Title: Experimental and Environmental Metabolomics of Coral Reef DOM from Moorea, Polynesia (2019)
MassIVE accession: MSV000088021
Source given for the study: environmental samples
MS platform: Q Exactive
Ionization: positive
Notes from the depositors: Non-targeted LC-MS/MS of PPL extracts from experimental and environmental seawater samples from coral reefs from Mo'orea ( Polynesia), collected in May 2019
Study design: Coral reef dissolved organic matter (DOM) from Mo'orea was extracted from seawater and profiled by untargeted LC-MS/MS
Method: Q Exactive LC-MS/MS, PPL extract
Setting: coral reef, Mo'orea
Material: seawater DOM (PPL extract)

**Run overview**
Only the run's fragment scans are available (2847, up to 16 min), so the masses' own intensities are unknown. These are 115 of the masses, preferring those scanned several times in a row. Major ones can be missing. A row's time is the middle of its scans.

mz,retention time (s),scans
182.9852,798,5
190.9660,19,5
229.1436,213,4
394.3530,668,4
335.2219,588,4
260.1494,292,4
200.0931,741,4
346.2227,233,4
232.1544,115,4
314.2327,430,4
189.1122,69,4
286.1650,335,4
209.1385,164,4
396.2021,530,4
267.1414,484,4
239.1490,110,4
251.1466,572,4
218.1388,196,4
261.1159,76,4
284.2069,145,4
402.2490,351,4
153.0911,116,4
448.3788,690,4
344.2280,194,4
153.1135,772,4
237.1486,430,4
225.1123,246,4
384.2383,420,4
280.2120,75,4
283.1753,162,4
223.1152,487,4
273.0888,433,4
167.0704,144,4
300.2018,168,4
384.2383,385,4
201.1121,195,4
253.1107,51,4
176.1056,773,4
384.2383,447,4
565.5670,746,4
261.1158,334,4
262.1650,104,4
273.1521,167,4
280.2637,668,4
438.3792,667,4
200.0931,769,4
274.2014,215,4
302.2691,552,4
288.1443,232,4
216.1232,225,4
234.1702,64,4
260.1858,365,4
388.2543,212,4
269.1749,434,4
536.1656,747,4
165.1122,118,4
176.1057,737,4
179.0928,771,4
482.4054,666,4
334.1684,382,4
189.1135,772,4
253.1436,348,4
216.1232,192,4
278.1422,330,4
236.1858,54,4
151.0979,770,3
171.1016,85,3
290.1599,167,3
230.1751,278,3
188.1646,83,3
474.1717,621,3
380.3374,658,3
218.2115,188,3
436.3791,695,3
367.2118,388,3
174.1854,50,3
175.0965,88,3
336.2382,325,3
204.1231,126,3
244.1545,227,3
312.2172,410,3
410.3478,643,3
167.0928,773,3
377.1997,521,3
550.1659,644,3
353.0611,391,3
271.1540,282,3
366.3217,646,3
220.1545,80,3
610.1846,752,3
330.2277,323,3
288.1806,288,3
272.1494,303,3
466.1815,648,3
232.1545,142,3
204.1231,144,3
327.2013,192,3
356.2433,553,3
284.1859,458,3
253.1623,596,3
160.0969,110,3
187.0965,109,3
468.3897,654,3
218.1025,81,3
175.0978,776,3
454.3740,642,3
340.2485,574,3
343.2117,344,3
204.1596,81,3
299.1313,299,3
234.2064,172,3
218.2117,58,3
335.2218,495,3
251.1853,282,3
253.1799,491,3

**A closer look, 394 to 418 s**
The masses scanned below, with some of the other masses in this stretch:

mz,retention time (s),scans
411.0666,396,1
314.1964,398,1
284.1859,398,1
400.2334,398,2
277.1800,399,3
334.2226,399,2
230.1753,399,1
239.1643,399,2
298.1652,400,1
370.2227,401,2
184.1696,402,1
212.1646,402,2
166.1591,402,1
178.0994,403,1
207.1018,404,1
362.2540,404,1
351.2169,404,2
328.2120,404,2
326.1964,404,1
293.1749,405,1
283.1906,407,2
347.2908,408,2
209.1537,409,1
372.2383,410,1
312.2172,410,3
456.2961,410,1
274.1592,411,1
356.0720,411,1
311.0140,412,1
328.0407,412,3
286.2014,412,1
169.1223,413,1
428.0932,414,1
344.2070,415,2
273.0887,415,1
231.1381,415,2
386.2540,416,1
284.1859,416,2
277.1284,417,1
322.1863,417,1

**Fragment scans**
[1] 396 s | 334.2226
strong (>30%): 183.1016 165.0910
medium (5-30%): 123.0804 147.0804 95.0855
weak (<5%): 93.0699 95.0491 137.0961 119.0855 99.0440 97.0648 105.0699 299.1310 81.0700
The ion is C16H32NO6+. Confidence 0.98.
Annotated peaks: 93.0699 = C7H9+; 95.0491 = C6H7O+; 95.0855 = C7H11+; 147.0804 = C10H11O+; 165.0910 = C10H13O2+; 183.1016 = C10H15O3+

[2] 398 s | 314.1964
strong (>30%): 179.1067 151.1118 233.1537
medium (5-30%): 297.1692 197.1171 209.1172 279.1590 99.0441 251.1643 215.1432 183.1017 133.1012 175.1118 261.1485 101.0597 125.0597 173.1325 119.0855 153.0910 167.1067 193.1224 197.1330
The ion is C16H28NO5+. Confidence 0.99.
Annotated peaks: 99.0441 = C5H7O2+; 101.0597 = C5H9O2+; 119.0855 = C9H11+; 125.0597 = C7H9O2+; 151.1118 = C10H15O+; 153.0910 = C9H13O2+; 167.1067 = C10H15O2+; 173.1325 = C13H17+; 179.1067 = C11H15O2+; 183.1017 = C10H15O3+; 193.1224 = C12H17O2+; 197.1171 = C11H17O3+; 197.1330 = C15H17+; 209.1172 = C12H17O3+; 215.1432 = C15H19O+; 233.1537 = C15H21O2+; 251.1643 = C15H23O3+; 261.1485 = C16H21O3+; 279.1590 = C16H23O4+; 297.1692 = C16H25O5+

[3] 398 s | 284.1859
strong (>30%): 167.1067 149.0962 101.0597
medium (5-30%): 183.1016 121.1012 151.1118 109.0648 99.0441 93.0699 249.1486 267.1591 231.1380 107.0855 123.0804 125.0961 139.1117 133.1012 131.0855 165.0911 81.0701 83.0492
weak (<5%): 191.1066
The ion is C15H26NO4+. Confidence 1.00.
Annotated peaks: 81.0701 = C6H9+; 83.0492 = C5H7O+; 93.0699 = C7H9+; 99.0441 = C5H7O2+; 101.0597 = C5H9O2+; 107.0855 = C8H11+; 109.0648 = C7H9O+; 125.0961 = C8H13O+; 131.0855 = C10H11+; 139.1117 = C9H15O+; 151.1118 = C10H15O+; 165.0911 = C10H13O2+; 167.1067 = C10H15O2+; 183.1016 = C10H15O3+; 191.1066 = C12H15O2+; 231.1380 = C15H19O2+; 249.1486 = C15H21O3+; 267.1591 = C15H23O4+

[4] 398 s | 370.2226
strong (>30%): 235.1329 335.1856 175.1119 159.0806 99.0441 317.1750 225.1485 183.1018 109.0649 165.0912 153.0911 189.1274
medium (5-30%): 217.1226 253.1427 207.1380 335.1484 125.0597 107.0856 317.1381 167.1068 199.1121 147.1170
Ion C19H32NO6+, likely [M+NH4]+ of C19H28O6; structure open. Confidence 0.98.
Annotated peaks: 99.0441 = C5H7O2+; 107.0856 = C8H11+; 109.0649 = C7H9O+; 125.0597 = C7H9O2+; 147.1170 = C11H15+; 153.0911 = C9H13O2+; 159.0806 = C11H11O+; 165.0912 = C10H13O2+; 167.1068 = C10H15O2+; 175.1119 = C12H15O+; 183.1018 = C10H15O3+; 189.1274 = C13H17O+; 199.1121 = C14H15O+; 207.1380 = C13H19O2+; 225.1485 = C13H21O3+; 235.1329 = C14H19O3+; 253.1427 = C14H21O4+; 317.1750 = C19H25O4+; 335.1856 = C19H27O5+

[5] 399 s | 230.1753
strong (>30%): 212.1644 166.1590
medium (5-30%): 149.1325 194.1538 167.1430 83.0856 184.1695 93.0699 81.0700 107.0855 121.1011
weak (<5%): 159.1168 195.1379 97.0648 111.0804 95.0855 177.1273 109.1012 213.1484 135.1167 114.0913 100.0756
Ion C12H24NO3+, likely [M+H]+ of C12H23NO3; structure open. Confidence 0.98.
Annotated peaks: 81.0700 = C6H9+; 83.0856 = C6H11+; 93.0699 = C7H9+; 95.0855 = C7H11+; 97.0648 = C6H9O+; 107.0855 = C8H11+; 111.0804 = C7H11O+; 149.1325 = C11H17+; 159.1168 = C12H15+; 166.1590 = C11H20N+; 167.1430 = C11H19O+; 184.1695 = C11H22NO+; 194.1538 = C12H20NO+; 195.1379 = C12H19O2+; 212.1644 = C12H22NO2+
Ranked candidates for C12H23NO3 [M+H]+: 12-amino-12-oxododecanoic acid, NC(=O)CCCCCCCCCCC(=O)O (in silico): 0.21; other: 0.79

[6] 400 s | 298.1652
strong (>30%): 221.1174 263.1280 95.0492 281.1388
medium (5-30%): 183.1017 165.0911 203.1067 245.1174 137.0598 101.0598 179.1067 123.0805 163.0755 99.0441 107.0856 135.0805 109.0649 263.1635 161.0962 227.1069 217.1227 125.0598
Ion C15H24NO5+, likely [M+NH4]+ of C15H20O5; structure open. Confidence 0.99.
Annotated peaks: 95.0492 = C6H7O+; 99.0441 = C5H7O2+; 101.0598 = C5H9O2+; 107.0856 = C8H11+; 109.0649 = C7H9O+; 125.0598 = C7H9O2+; 137.0598 = C8H9O2+; 161.0962 = C11H13O+; 163.0755 = C10H11O2+; 165.0911 = C10H13O2+; 179.1067 = C11H15O2+; 183.1017 = C10H15O3+; 203.1067 = C13H15O2+; 217.1227 = C14H17O2+; 221.1174 = C13H17O3+; 227.1069 = C15H15O2+; 245.1174 = C15H17O3+; 263.1280 = C15H19O4+; 281.1388 = C15H21O5+

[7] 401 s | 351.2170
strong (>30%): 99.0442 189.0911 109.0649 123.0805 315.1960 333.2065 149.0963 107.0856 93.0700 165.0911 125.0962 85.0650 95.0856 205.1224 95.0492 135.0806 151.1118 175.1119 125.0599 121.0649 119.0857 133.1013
The ion is C20H31O5+. Confidence 1.00.
Annotated peaks: 85.0650 = C5H9O+; 93.0700 = C7H9+; 95.0492 = C6H7O+; 95.0856 = C7H11+; 99.0442 = C5H7O2+; 107.0856 = C8H11+; 109.0649 = C7H9O+; 119.0857 = C9H11+; 121.0649 = C8H9O+; 125.0599 = C7H9O2+; 125.0962 = C8H13O+; 151.1118 = C10H15O+; 165.0911 = C10H13O2+; 175.1119 = C12H15O+; 189.0911 = C12H13O2+; 205.1224 = C13H17O2+; 315.1960 = C20H27O3+; 333.2065 = C20H29O4+

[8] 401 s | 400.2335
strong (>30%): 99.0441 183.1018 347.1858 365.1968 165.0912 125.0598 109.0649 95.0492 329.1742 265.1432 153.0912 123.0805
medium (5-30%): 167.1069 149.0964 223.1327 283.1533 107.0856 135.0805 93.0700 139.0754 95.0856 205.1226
Ion C20H34NO7+, likely [M+NH4]+ of C20H30O7; structure open. Confidence 0.98.
Annotated peaks: 93.0700 = C7H9+; 95.0492 = C6H7O+; 95.0856 = C7H11+; 99.0441 = C5H7O2+; 107.0856 = C8H11+; 109.0649 = C7H9O+; 125.0598 = C7H9O2+; 139.0754 = C8H11O2+; 153.0912 = C9H13O2+; 165.0912 = C10H13O2+; 167.1069 = C10H15O2+; 183.1018 = C10H15O3+; 205.1226 = C13H17O2+; 223.1327 = C13H19O3+; 265.1432 = C15H21O4+; 283.1533 = C15H23O5+; 329.1742 = C20H25O4+; 347.1858 = C20H27O5+; 365.1968 = C20H29O6+

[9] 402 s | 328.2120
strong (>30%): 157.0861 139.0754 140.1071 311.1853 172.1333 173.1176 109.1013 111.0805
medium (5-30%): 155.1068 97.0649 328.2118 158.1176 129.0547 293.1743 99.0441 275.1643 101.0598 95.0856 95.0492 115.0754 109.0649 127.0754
The ion is C17H30NO5+. Confidence 0.97.
Annotated peaks: 95.0492 = C6H7O+; 95.0856 = C7H11+; 97.0649 = C6H9O+; 99.0441 = C5H7O2+; 101.0598 = C5H9O2+; 109.0649 = C7H9O+; 109.1013 = C8H13+; 111.0805 = C7H11O+; 115.0754 = C6H11O2+; 127.0754 = C7H11O2+; 129.0547 = C6H9O3+; 139.0754 = C8H11O2+; 155.1068 = C9H15O2+; 157.0861 = C8H13O3+; 158.1176 = C8H16NO2+; 172.1333 = C9H18NO2+; 173.1176 = C9H17O3+; 275.1643 = C17H23O3+; 293.1743 = C17H25O4+; 311.1853 = C17H27O5+; 328.2118 = C17H30NO5+ (precursor)

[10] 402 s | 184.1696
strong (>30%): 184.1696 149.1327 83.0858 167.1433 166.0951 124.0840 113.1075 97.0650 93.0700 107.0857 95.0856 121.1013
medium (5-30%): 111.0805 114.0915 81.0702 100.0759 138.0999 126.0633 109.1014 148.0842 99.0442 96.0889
The ion is C11H22NO+. Confidence 1.00.
Annotated peaks: 81.0702 = C6H9+; 83.0858 = C6H11+; 93.0700 = C7H9+; 95.0856 = C7H11+; 97.0650 = C6H9O+; 100.0759 = C5H10NO+; 107.0857 = C8H11+; 109.1014 = C8H13+; 111.0805 = C7H11O+; 114.0915 = C6H12NO+; 149.1327 = C11H17+; 167.1433 = C11H19O+; 184.1696 = C11H22NO+ (precursor)
Ranked candidates for C11H23NO2 [M+H-H2O]+: 3-hydroxyundecanamide, CCCCCCCCC(O)CC(N)=O: 0.05; other: 0.95

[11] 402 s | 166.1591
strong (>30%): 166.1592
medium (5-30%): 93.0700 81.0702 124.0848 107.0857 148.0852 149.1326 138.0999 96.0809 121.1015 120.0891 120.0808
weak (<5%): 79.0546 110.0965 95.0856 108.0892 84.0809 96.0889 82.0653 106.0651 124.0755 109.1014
The ion is C11H20N+. Possibly formed in the source. Confidence 0.98.
Annotated peaks: 79.0546 = C6H7+; 81.0702 = C6H9+; 82.0653 = C5H8N+; 84.0809 = C5H10N+; 93.0700 = C7H9+; 95.0856 = C7H11+; 96.0809 = C6H10N+; 107.0857 = C8H11+; 109.1014 = C8H13+; 110.0965 = C7H12N+; 149.1326 = C11H17+; 166.1592 = C11H20N+ (precursor)

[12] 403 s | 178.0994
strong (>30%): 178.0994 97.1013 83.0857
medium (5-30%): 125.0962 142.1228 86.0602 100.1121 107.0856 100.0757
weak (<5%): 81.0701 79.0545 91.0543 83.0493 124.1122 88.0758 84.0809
[M+H]+ of C8H16ClNO; best candidate, uncertain: 8-chlorooctanamide, NC(=O)CCCCCCCCl. Confidence 0.64.
Annotated peaks: 79.0545 = C6H7+; 81.0701 = C6H9+; 83.0857 = C6H11+; 86.0602 = C4H8NO+; 97.1013 = C7H13+; 100.0757 = C5H10NO+; 100.1121 = C6H14N+; 142.1228 = C8H16NO+; 178.0994 = C8H17ClNO+ (precursor)
Ranked candidates for C8H16ClNO [M+H]+: 8-chlorooctanamide, NC(=O)CCCCCCCCl: 0.64; other: 0.36

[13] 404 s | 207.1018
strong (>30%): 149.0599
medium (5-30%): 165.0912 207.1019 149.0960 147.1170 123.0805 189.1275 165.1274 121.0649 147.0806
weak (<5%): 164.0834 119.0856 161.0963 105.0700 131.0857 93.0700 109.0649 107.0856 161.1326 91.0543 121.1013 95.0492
The ion is C12H15O3+. Confidence 1.00.
Annotated peaks: 105.0700 = C8H9+; 119.0856 = C9H11+; 121.0649 = C8H9O+; 131.0857 = C10H11+; 147.0806 = C10H11O+; 149.0599 = C9H9O2+; 161.0963 = C11H13O+; 165.0912 = C10H13O2+; 207.1019 = C12H15O3+ (precursor)

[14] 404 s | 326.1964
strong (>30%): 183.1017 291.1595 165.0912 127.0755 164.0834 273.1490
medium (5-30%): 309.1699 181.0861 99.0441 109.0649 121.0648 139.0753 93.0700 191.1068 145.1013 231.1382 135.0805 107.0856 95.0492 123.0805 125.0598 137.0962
The ion is C17H28NO5+. Confidence 1.00.
Annotated peaks: 93.0700 = C7H9+; 95.0492 = C6H7O+; 99.0441 = C5H7O2+; 107.0856 = C8H11+; 109.0649 = C7H9O+; 121.0648 = C8H9O+; 125.0598 = C7H9O2+; 127.0755 = C7H11O2+; 137.0962 = C9H13O+; 139.0753 = C8H11O2+; 145.1013 = C11H13+; 164.0834 = C10H12O2+•; 165.0912 = C10H13O2+; 181.0861 = C10H13O3+; 183.1017 = C10H15O3+; 191.1068 = C12H15O2+; 231.1382 = C15H19O2+; 273.1490 = C17H21O3+; 291.1595 = C17H23O4+; 309.1699 = C17H25O5+

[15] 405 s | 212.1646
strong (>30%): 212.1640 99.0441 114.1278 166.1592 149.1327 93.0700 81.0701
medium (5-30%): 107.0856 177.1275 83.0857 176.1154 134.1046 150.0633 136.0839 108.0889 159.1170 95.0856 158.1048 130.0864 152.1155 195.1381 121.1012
Appears at about the same time as scan 5, and the two masses fit one molecule, C12H23NO3, as [M+H]+ there and [M+H-H2O]+ here. The ion is then C12H22NO2+.
Annotated peaks: 81.0701 = C6H9+; 83.0857 = C6H11+; 93.0700 = C7H9+; 95.0856 = C7H11+; 99.0441 = C5H7O2+; 107.0856 = C8H11+; 114.1278 = C7H16N+; 130.0864 = C6H12NO2+; 149.1327 = C11H17+; 159.1170 = C12H15+; 166.1592 = C11H20N+; 177.1275 = C12H17O+; 195.1381 = C12H19O2+; 212.1640 = C12H22NO2+ (precursor)

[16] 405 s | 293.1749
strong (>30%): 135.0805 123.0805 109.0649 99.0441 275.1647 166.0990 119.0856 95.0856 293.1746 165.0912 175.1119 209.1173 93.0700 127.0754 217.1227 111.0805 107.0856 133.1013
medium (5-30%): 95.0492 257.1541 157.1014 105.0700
The ion is C17H25O4+. Confidence 1.00.
Annotated peaks: 93.0700 = C7H9+; 95.0492 = C6H7O+; 95.0856 = C7H11+; 99.0441 = C5H7O2+; 105.0700 = C8H9+; 107.0856 = C8H11+; 109.0649 = C7H9O+; 111.0805 = C7H11O+; 119.0856 = C9H11+; 127.0754 = C7H11O2+; 157.1014 = C12H13+; 165.0912 = C10H13O2+; 166.0990 = C10H14O2+•; 175.1119 = C12H15O+; 209.1173 = C12H17O3+; 217.1227 = C14H17O2+; 257.1541 = C17H21O2+; 275.1647 = C17H23O3+; 293.1746 = C17H25O4+ (precursor)

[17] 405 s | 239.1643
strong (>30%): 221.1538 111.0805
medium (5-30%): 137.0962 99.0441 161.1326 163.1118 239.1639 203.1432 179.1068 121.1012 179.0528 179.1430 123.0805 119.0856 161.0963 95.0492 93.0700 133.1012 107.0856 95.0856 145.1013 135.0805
The ion is C14H23O3+. Confidence 1.00.
Annotated peaks: 93.0700 = C7H9+; 95.0492 = C6H7O+; 95.0856 = C7H11+; 99.0441 = C5H7O2+; 107.0856 = C8H11+; 111.0805 = C7H11O+; 119.0856 = C9H11+; 137.0962 = C9H13O+; 145.1013 = C11H13+; 161.0963 = C11H13O+; 161.1326 = C12H17+; 163.1118 = C11H15O+; 179.1068 = C11H15O2+; 179.1430 = C12H19O+; 203.1432 = C14H19O+; 221.1538 = C14H21O2+; 239.1639 = C14H23O3+ (precursor)

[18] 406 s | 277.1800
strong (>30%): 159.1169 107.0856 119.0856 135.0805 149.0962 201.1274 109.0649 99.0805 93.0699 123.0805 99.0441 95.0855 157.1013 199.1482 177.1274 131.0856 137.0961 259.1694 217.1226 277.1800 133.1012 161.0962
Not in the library, but it fragments like 7alpha-Hydroxydehydrocostus lactone (C=C1CCC2(O)C(=C)C(=O)OC2C2C(=C)CCC12) offset by +30.0470 = +C2H6. Formula C17H24O3, [M+H]+. The formula is firmer than the structure.
Annotated peaks: 93.0699 = C7H9+; 95.0855 = C7H11+; 99.0441 = C5H7O2+; 99.0805 = C6H11O+; 107.0856 = C8H11+; 109.0649 = C7H9O+; 119.0856 = C9H11+; 131.0856 = C10H11+; 157.1013 = C12H13+; 159.1169 = C12H15+; 177.1274 = C12H17O+; 201.1274 = C14H17O+; 259.1694 = C17H23O2+; 277.1800 = C17H25O3+ (precursor)

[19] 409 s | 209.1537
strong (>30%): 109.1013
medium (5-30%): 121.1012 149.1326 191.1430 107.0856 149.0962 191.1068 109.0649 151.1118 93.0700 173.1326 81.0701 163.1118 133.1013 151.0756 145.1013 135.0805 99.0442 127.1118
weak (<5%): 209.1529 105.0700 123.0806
The ion is C13H21O2+. Confidence 1.00.
Annotated peaks: 81.0701 = C6H9+; 93.0700 = C7H9+; 99.0442 = C5H7O2+; 105.0700 = C8H9+; 107.0856 = C8H11+; 109.0649 = C7H9O+; 109.1013 = C8H13+; 127.1118 = C8H15O+; 145.1013 = C11H13+; 149.1326 = C11H17+; 151.0756 = C9H11O2+; 151.1118 = C10H15O+; 163.1118 = C11H15O+; 173.1326 = C13H17+; 191.1430 = C13H19O+; 209.1529 = C13H21O2+ (precursor)

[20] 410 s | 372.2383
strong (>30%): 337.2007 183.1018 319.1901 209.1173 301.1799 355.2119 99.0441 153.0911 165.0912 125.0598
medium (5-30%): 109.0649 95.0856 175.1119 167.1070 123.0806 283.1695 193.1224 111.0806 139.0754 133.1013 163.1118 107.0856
Ion C19H34NO6+, likely [M+NH4]+ of C19H30O6; structure open. Confidence 0.99.
Annotated peaks: 95.0856 = C7H11+; 99.0441 = C5H7O2+; 107.0856 = C8H11+; 109.0649 = C7H9O+; 111.0806 = C7H11O+; 125.0598 = C7H9O2+; 139.0754 = C8H11O2+; 153.0911 = C9H13O2+; 163.1118 = C11H15O+; 165.0912 = C10H13O2+; 167.1070 = C10H15O2+; 175.1119 = C12H15O+; 183.1018 = C10H15O3+; 193.1224 = C12H17O2+; 209.1173 = C12H17O3+; 283.1695 = C19H23O2+; 301.1799 = C19H25O3+; 319.1901 = C19H27O4+; 337.2007 = C19H29O5+; 355.2119 = C19H31O6+

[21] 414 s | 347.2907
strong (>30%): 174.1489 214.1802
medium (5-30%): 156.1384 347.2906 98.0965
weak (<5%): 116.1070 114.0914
The ion is C18H39N2O4+. Confidence 0.92.
Annotated peaks: 98.0965 = C6H12N+; 116.1070 = C6H14NO+; 156.1384 = C9H18NO+; 174.1489 = C9H20NO2+; 214.1802 = C12H24NO2+; 347.2906 = C18H39N2O4+ (precursor)

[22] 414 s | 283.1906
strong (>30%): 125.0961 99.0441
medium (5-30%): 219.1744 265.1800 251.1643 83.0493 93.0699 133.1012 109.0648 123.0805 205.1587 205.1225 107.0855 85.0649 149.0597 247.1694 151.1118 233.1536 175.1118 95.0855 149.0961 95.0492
Ion C16H27O4+, likely [M+H]+ of C16H26O4; structure open. Confidence 0.88.
Annotated peaks: 83.0493 = C5H7O+; 85.0649 = C5H9O+; 93.0699 = C7H9+; 95.0492 = C6H7O+; 95.0855 = C7H11+; 99.0441 = C5H7O2+; 107.0855 = C8H11+; 109.0648 = C7H9O+; 125.0961 = C8H13O+; 149.0597 = C9H9O2+; 151.1118 = C10H15O+; 205.1225 = C13H17O2+; 205.1587 = C14H21O+; 219.1744 = C15H23O+; 233.1536 = C15H21O2+; 247.1694 = C16H23O2+; 251.1643 = C15H23O3+; 265.1800 = C16H25O3+

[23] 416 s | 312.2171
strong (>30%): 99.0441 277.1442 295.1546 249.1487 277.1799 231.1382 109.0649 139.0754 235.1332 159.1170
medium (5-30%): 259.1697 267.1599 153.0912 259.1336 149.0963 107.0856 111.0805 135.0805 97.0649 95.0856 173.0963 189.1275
Ion C17H30NO4+, likely [M+NH4]+ of C17H26O4; structure open. Confidence 0.91.
Annotated peaks: 95.0856 = C7H11+; 97.0649 = C6H9O+; 99.0441 = C5H7O2+; 107.0856 = C8H11+; 109.0649 = C7H9O+; 111.0805 = C7H11O+; 139.0754 = C8H11O2+; 153.0912 = C9H13O2+; 159.1170 = C12H15+; 231.1382 = C15H19O2+; 235.1332 = C14H19O3+; 249.1487 = C15H21O3+; 259.1697 = C17H23O2+; 267.1599 = C15H23O4+; 277.1799 = C17H25O3+

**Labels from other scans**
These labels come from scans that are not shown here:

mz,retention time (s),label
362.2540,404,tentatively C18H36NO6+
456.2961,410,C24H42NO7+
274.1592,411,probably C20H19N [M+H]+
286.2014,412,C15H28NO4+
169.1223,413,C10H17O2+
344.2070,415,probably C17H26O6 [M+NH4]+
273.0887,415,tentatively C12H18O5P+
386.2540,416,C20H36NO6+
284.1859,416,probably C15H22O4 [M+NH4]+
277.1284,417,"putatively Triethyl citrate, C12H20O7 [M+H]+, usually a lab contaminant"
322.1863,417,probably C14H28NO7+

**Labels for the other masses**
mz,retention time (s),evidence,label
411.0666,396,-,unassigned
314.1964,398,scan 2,C16H28NO5+
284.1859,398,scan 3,C15H26NO4+
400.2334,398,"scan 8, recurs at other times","probably C20H30O7 [M+NH4]+ (perhaps background, or a peak's tail)"
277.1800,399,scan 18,probably C17H24O3 [M+H]+
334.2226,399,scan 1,C16H32NO6+
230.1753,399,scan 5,probably C12H23NO3 [M+H]+
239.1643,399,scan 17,C14H23O3+
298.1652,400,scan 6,probably C15H20O5 [M+NH4]+
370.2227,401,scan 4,probably C19H28O6 [M+NH4]+
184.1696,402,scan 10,C11H22NO+
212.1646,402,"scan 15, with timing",probably [M+H-H2O]+ of the molecule that gives 230.1753 (C12H23NO3)
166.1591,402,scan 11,C11H20N+
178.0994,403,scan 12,"tentatively 8-chlorooctanamide, C8H16ClNO [M+H]+"
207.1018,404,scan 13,C12H15O3+
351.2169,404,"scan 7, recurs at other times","C20H31O5+ (perhaps background, or a peak's tail)"
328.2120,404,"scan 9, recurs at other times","C17H30NO5+ (perhaps background, or a peak's tail)"
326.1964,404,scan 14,C17H28NO5+
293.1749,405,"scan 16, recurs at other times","C17H25O4+ (perhaps background, or a peak's tail)"
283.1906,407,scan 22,probably C16H26O4 [M+H]+
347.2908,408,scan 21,C18H39N2O4+
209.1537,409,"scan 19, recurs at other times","C13H21O2+ (perhaps background, or a peak's tail)"
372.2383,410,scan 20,probably C19H30O6 [M+NH4]+
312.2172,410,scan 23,probably C17H26O4 [M+NH4]+
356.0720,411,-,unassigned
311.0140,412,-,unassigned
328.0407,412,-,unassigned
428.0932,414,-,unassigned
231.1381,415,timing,probably [M+H-2H2O]+ of the molecule that gives 284.1859 (C15H22O4)

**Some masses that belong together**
- At 399 s, 2 masses probably come from one molecule, C12H23NO3: 230.1753 [M+H]+ and 212.1646 [M+H-H2O]+.
- At 416 s, 2 masses probably come from one molecule, C15H22O4: 284.1859 [M+NH4]+ and 231.1381 [M+H-2H2O]+.